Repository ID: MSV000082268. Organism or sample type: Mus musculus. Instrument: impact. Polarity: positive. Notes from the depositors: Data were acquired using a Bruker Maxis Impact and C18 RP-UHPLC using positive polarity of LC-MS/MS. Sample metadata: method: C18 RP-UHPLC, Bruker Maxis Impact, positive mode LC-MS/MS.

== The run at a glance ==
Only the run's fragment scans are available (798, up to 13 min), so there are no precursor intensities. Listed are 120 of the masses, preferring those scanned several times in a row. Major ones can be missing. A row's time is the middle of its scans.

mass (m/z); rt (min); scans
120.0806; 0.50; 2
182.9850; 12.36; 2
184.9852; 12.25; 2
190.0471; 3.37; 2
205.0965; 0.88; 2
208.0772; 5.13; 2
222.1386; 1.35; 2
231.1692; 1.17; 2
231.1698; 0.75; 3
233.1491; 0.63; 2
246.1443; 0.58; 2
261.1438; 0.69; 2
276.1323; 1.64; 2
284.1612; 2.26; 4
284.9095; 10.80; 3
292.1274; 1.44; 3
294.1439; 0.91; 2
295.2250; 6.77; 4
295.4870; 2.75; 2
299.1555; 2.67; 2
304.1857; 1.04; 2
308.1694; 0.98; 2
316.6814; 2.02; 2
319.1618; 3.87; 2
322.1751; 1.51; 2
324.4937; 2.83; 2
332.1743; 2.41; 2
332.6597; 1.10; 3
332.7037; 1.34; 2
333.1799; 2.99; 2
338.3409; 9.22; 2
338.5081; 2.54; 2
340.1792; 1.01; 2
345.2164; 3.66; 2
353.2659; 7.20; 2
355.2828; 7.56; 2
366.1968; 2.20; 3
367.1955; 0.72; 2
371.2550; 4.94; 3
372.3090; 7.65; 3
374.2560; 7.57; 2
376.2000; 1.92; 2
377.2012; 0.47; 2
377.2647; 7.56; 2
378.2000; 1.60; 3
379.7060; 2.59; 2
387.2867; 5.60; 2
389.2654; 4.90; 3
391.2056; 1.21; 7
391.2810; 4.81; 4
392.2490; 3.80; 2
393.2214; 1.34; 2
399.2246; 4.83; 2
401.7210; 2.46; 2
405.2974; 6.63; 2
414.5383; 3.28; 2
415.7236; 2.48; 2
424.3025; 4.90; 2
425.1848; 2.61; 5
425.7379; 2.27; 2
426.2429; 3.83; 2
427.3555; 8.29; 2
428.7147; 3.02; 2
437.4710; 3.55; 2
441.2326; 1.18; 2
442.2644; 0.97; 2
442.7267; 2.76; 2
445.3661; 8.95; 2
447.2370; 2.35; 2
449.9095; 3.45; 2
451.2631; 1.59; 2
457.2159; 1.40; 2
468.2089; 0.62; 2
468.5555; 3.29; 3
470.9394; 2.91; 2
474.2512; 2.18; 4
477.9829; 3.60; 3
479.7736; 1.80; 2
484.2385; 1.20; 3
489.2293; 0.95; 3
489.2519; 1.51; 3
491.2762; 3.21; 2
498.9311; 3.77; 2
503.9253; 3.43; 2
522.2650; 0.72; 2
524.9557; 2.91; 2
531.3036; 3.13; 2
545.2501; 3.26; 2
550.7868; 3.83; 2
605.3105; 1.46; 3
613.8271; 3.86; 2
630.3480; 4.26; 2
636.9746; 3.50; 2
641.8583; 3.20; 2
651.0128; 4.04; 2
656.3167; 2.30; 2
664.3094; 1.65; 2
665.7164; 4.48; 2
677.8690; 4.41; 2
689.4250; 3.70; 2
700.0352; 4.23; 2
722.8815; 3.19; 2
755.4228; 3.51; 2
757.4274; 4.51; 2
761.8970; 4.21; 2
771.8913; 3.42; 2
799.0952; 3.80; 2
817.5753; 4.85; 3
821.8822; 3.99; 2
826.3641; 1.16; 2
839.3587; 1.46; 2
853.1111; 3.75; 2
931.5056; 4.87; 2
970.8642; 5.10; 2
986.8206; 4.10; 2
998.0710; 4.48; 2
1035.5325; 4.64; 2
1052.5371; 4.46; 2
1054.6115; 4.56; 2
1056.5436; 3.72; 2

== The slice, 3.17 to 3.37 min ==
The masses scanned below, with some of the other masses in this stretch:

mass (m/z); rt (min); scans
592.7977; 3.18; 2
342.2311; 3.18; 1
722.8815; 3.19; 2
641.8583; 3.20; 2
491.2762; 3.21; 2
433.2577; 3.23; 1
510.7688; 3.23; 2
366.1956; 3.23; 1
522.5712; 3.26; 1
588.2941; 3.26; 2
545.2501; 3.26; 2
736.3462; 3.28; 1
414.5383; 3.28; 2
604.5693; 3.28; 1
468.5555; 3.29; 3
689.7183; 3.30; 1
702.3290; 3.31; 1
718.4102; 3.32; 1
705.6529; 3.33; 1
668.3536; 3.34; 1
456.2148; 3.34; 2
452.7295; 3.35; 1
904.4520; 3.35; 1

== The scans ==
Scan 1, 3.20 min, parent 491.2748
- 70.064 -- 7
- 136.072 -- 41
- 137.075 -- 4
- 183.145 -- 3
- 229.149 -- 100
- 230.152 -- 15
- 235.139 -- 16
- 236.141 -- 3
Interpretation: Tentative composition C25H37N4O6+. The selected precursor is its M+2 isotope peak.

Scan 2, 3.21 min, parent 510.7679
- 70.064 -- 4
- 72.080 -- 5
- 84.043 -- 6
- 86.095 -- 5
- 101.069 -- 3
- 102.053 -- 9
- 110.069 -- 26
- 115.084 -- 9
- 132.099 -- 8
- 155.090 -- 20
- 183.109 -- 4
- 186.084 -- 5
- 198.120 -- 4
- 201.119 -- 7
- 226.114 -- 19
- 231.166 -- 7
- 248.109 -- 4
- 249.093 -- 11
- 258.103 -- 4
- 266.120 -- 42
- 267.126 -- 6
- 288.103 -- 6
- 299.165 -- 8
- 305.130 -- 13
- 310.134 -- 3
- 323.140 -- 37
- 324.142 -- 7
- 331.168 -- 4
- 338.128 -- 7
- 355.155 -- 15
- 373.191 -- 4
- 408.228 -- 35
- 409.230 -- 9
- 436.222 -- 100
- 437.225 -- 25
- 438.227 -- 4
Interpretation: Fragments with one fitting formula: 102.053 C4H8NO2+, 86.095 C5H12N+, 72.080 C4H10N+.

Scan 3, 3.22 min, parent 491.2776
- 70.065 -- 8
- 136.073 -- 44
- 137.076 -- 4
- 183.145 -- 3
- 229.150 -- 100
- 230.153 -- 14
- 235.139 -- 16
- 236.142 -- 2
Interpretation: Tentative composition C25H39N4O6+. Much of the strong signal is not assigned to this ion.

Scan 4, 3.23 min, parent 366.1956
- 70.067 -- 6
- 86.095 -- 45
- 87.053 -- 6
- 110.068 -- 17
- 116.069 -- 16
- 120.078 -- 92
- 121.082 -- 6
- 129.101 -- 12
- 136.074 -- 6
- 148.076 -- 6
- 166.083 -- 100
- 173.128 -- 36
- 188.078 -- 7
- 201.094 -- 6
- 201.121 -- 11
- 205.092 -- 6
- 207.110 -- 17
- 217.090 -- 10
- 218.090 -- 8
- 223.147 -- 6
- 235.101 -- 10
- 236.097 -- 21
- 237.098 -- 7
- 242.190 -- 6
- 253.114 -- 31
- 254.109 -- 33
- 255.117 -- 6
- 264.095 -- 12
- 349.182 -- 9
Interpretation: Fragments with one fitting formula: 116.069 C5H10NO2+, 87.053 C3H7N2O+, 86.095 C5H12N+. Often a marker: 86.095 (leucine or isoleucine immonium); isomers are possible.

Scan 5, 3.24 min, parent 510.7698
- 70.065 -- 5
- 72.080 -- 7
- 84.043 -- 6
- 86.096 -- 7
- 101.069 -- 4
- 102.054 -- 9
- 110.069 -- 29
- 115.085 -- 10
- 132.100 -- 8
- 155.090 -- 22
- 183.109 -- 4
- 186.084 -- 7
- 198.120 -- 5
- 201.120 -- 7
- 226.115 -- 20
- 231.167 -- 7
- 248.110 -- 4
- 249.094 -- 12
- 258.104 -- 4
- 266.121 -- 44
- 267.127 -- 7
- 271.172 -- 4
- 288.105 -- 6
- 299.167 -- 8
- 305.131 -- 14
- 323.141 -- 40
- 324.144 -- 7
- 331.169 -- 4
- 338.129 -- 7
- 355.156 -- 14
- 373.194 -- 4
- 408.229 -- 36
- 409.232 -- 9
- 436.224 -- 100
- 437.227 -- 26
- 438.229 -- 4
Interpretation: Fragments with one fitting formula: 115.085 C5H11N2O+, 102.054 C4H8NO2+, 86.096 C5H12N+, 72.080 C4H10N+.

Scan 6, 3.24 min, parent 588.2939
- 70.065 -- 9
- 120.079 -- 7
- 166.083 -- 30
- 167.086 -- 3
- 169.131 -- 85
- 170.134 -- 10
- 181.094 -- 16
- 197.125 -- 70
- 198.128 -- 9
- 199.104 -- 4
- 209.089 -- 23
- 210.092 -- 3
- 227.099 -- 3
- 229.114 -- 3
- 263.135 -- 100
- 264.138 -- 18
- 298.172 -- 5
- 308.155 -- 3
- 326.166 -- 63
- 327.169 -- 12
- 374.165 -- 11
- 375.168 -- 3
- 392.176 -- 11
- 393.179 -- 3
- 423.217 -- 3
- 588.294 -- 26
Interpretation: [M+H]+ of C29H41N5O8; a weak lead is CC(C)C(NC(=O)C1CCCN1)C(=O)NC(CCC(=O)O)C(=O)N1CCCC1C(=O)NC(Cc1ccccc1)C(=O)O or something close to it. A better scan would help confirm this.
Peak formulas, by exact mass:
- 588.294 = precursor
- 120.079 = C8H10N+
- 70.065 = C4H8N+

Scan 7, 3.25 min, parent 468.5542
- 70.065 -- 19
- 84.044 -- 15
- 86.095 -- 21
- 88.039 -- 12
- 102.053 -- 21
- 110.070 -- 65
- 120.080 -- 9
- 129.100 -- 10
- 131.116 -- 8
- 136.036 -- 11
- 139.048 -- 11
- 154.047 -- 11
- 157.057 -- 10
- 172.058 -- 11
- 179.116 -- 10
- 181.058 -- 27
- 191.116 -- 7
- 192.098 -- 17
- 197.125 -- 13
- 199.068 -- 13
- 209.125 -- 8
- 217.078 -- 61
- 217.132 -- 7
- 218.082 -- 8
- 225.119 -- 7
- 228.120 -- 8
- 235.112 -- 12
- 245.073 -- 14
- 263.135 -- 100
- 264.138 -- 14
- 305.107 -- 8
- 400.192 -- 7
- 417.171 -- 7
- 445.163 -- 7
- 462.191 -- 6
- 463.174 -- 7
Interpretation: Fragments with one fitting formula: 120.080 C8H10N+, 102.053 C4H8NO2+, 88.039 C3H6NO2+, 86.095 C5H12N+, 84.044 C4H6NO+, 70.065 C4H8N+. Often a marker: 86.095 (leucine or isoleucine immonium), 70.065 (proline immonium); isomers are possible.

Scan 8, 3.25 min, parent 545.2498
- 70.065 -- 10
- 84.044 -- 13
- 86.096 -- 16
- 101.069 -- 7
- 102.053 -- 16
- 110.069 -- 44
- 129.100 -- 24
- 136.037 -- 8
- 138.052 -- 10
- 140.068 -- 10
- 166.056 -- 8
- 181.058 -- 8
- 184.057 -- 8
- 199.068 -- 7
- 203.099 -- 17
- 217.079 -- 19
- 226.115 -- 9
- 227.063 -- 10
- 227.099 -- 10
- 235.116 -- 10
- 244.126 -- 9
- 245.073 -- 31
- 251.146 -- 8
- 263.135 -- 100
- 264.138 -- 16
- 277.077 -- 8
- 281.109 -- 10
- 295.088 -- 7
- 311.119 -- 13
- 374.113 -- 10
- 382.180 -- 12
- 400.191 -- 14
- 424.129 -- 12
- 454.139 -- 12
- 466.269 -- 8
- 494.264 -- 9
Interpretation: Fragments with one fitting formula: 102.053 C4H8NO2+, 101.069 C4H9N2O+, 86.096 C5H12N+, 70.065 C4H8N+. Often a marker: 86.096 (leucine or isoleucine immonium); isomers are possible.

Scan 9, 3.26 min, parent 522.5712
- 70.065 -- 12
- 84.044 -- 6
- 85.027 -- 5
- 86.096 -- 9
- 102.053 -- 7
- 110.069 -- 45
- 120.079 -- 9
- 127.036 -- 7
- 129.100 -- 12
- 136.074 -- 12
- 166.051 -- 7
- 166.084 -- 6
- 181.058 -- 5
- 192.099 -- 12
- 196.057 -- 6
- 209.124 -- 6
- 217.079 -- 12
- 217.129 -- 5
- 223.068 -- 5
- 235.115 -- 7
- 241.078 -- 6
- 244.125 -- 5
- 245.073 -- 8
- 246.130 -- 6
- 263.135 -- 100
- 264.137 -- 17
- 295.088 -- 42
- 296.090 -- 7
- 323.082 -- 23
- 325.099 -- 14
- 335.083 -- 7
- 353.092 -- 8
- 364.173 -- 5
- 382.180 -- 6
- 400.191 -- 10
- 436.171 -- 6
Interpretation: Fragments with one fitting formula: 102.053 C4H8NO2+, 86.096 C5H12N+, 70.065 C4H8N+.

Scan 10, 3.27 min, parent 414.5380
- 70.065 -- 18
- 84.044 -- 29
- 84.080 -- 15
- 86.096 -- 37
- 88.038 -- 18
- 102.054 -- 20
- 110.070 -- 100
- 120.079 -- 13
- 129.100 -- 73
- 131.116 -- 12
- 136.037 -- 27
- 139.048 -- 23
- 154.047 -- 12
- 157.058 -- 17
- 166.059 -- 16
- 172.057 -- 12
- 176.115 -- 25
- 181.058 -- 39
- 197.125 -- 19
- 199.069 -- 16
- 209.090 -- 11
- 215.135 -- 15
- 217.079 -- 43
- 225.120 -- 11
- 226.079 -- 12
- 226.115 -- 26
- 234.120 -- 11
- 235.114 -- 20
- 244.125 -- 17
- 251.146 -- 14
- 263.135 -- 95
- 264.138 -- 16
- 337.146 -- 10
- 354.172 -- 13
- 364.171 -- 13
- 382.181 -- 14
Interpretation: Fragments with one fitting formula: 102.054 C4H8NO2+, 88.038 C3H6NO2+, 86.096 C5H12N+, 84.080 C5H10N+, 70.065 C4H8N+. Often a marker: 86.096 (leucine or isoleucine immonium), 70.065 (proline immonium); isomers are possible.

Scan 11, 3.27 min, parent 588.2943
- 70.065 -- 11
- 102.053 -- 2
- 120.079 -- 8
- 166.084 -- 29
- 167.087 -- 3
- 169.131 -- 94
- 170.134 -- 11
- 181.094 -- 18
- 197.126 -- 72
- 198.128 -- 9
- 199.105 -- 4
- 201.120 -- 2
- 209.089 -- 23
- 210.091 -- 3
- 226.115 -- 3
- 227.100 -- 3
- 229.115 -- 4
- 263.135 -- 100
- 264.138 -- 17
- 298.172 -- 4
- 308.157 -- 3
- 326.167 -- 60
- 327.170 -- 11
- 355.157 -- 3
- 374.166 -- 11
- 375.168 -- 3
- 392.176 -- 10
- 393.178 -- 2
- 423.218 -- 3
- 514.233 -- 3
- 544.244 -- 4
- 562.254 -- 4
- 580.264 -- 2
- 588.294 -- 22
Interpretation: [M+H]+ of C29H41N5O8; a weak lead is CC(C)C(NC(=O)C1CCCN1)C(=O)NC(CCC(=O)O)C(=O)N1CCCC1C(=O)NC(Cc1ccccc1)C(=O)O or something close to it. Class: Polypeptides. A better scan would help confirm this.
Peak formulas, by exact mass:
- 588.294 = precursor
- 120.079 = C8H10N+
- 70.065 = C4H8N+

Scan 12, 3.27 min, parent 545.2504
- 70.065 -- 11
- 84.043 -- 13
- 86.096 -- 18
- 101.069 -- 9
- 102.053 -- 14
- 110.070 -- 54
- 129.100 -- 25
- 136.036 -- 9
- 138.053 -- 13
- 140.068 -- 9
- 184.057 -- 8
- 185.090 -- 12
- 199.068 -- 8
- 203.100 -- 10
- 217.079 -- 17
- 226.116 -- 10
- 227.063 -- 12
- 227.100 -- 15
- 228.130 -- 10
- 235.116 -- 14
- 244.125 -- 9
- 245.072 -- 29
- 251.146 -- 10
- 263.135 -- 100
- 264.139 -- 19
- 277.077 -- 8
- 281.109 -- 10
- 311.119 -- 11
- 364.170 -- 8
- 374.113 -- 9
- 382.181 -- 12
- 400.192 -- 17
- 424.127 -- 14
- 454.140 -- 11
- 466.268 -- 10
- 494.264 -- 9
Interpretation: Tentative composition C25H38N4NaO8+. Another ion of the same compound would help confirm this.
Peak formulas, by exact mass:
- 244.125 = C8H19N3NaO4+
- 228.130 = C8H19N3NaO3+
- 136.036 = C5H7NNaO2+
- 129.100 = C6H13N2O+
- 102.053 = C4H8NO2+
- 101.069 = C4H9N2O+
- 86.096 = C5H12N+
- 70.065 = C4H8N+

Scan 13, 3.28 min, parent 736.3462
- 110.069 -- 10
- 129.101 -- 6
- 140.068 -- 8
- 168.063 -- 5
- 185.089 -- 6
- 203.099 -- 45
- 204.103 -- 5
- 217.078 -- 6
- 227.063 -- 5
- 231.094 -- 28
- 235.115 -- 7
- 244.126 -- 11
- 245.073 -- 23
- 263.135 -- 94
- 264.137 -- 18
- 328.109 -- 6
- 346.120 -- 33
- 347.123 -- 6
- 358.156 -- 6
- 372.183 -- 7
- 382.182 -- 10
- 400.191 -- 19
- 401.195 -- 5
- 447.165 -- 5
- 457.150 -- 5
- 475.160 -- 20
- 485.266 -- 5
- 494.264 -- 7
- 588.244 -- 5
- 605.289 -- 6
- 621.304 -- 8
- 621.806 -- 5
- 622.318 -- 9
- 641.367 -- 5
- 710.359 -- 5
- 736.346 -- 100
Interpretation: Tentative composition C31H51N7NaO12+. Another ion of the same compound would help confirm this.
Peak formulas, by exact mass:
- 736.346 = precursor
- 129.101 = C6H13N2O+

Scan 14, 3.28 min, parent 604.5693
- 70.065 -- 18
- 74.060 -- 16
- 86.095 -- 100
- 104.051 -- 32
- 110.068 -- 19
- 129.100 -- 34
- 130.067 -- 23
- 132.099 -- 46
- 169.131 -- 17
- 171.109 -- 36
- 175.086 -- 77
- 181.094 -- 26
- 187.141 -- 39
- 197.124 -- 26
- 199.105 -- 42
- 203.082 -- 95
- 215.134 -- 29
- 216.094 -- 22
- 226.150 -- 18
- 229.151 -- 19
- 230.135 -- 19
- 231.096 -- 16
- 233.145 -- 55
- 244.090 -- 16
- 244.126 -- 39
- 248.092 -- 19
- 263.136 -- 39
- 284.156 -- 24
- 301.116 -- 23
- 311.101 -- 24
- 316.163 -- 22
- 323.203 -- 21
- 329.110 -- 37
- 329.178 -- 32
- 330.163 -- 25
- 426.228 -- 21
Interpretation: Fragments with one fitting formula: 86.095 C5H12N+, 74.060 C3H8NO+, 70.065 C4H8N+. Often a marker: 86.095 (leucine or isoleucine immonium), 70.065 (proline immonium); isomers are possible.

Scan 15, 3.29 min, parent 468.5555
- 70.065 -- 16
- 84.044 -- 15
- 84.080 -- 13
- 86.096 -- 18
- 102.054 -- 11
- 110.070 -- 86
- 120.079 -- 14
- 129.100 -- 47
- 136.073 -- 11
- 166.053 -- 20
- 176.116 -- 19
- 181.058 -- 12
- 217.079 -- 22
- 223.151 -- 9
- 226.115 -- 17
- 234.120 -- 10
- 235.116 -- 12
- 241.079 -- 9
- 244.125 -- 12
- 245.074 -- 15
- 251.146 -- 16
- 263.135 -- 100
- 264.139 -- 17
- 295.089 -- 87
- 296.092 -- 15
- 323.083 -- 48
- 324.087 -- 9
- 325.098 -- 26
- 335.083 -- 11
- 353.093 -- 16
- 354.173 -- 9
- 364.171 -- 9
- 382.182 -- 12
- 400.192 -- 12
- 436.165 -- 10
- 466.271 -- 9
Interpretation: Fragments with one fitting formula: 102.054 C4H8NO2+, 86.096 C5H12N+, 84.080 C5H10N+, 70.065 C4H8N+. Often a marker: 86.096 (leucine or isoleucine immonium), 70.065 (proline immonium); isomers are possible.

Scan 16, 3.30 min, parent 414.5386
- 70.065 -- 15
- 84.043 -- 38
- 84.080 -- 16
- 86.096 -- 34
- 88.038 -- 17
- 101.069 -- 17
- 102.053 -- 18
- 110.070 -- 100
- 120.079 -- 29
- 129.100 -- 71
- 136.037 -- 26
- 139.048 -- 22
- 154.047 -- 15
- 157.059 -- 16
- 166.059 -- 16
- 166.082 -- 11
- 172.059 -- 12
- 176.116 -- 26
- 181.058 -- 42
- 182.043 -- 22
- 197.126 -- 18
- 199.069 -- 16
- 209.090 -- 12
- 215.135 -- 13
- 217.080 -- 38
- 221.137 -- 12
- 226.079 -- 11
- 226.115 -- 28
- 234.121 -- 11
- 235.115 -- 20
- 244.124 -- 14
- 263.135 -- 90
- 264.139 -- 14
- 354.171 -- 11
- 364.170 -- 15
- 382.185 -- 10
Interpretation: Fragments with one fitting formula: 102.053 C4H8NO2+, 101.069 C4H9N2O+, 88.038 C3H6NO2+, 86.096 C5H12N+, 84.080 C5H10N+, 70.065 C4H8N+. Often a marker: 86.096 (leucine or isoleucine immonium), 84.080 (lysine or pipecolate immonium), 70.065 (proline immonium); isomers are possible.

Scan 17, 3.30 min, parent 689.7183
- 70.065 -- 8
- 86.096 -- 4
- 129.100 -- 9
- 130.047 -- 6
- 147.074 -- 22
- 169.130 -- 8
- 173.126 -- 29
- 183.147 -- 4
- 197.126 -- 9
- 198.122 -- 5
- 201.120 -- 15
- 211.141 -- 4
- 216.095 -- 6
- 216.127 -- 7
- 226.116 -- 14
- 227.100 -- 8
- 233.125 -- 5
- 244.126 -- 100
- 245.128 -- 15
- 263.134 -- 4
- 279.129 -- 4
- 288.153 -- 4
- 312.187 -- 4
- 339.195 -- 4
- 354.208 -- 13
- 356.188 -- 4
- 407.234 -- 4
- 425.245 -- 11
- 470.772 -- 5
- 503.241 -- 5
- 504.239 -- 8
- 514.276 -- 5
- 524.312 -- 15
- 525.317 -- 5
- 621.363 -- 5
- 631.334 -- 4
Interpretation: Fragments with one fitting formula: 147.074 C5H11N2O3+, 70.065 C4H8N+.

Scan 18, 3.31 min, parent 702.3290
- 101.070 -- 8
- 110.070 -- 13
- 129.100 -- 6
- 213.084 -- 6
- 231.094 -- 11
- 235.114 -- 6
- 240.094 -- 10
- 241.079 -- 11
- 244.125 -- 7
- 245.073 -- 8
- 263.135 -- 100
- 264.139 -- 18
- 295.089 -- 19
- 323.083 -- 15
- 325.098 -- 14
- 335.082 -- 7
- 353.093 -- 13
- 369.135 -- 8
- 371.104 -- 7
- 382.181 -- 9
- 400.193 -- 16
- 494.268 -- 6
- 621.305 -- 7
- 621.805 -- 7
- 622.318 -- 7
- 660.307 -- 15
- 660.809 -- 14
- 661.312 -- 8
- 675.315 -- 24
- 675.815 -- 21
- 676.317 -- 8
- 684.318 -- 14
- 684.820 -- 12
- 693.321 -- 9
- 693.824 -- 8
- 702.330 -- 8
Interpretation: Mass differences fit H2O to 684.318, HCN to 675.315. Fragments with one fitting formula: 101.070 C4H9N2O+.

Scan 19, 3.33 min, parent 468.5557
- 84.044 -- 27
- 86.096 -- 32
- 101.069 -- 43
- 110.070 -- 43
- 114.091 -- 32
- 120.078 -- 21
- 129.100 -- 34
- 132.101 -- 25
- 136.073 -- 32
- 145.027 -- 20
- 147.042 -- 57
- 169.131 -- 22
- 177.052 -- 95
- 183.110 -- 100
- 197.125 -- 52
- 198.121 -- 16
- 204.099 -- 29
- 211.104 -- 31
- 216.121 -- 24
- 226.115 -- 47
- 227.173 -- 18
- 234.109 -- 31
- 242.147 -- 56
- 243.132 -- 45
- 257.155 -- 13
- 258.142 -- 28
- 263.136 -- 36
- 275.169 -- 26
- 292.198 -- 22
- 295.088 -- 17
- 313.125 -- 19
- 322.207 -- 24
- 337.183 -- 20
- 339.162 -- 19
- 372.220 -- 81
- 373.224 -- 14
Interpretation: Fragments with one fitting formula: 101.069 C4H9N2O+, 86.096 C5H12N+, 84.044 C4H6NO+. Often a marker: 86.096 (leucine or isoleucine immonium), 84.044 (glutamate or glutamine fragment); isomers are possible.

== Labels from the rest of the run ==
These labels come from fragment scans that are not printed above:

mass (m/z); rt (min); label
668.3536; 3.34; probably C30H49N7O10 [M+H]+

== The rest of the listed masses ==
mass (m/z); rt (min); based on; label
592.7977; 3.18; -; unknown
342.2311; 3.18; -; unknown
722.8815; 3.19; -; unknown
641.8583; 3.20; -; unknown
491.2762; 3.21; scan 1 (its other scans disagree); perhaps an isotope peak of C25H37N4O6+
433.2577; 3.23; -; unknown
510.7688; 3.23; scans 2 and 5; unknown
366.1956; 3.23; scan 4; unknown
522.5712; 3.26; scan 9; unknown
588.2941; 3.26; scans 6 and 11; tentatively CC(C)C(NC(=O)C1CCCN1)C(=O)NC(CCC(=O)O)C(=O)N1CCCC1C(=O)NC(Cc1ccccc1)C(=O)O or an isomer, C29H41N5O8 [M+H]+
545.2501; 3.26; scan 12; tentatively C25H38N4NaO8+
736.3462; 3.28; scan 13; tentatively C31H51N7NaO12+
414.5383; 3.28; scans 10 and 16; unknown
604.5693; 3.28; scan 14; unknown
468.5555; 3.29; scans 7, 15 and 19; unknown
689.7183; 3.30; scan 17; unknown
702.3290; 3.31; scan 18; unknown
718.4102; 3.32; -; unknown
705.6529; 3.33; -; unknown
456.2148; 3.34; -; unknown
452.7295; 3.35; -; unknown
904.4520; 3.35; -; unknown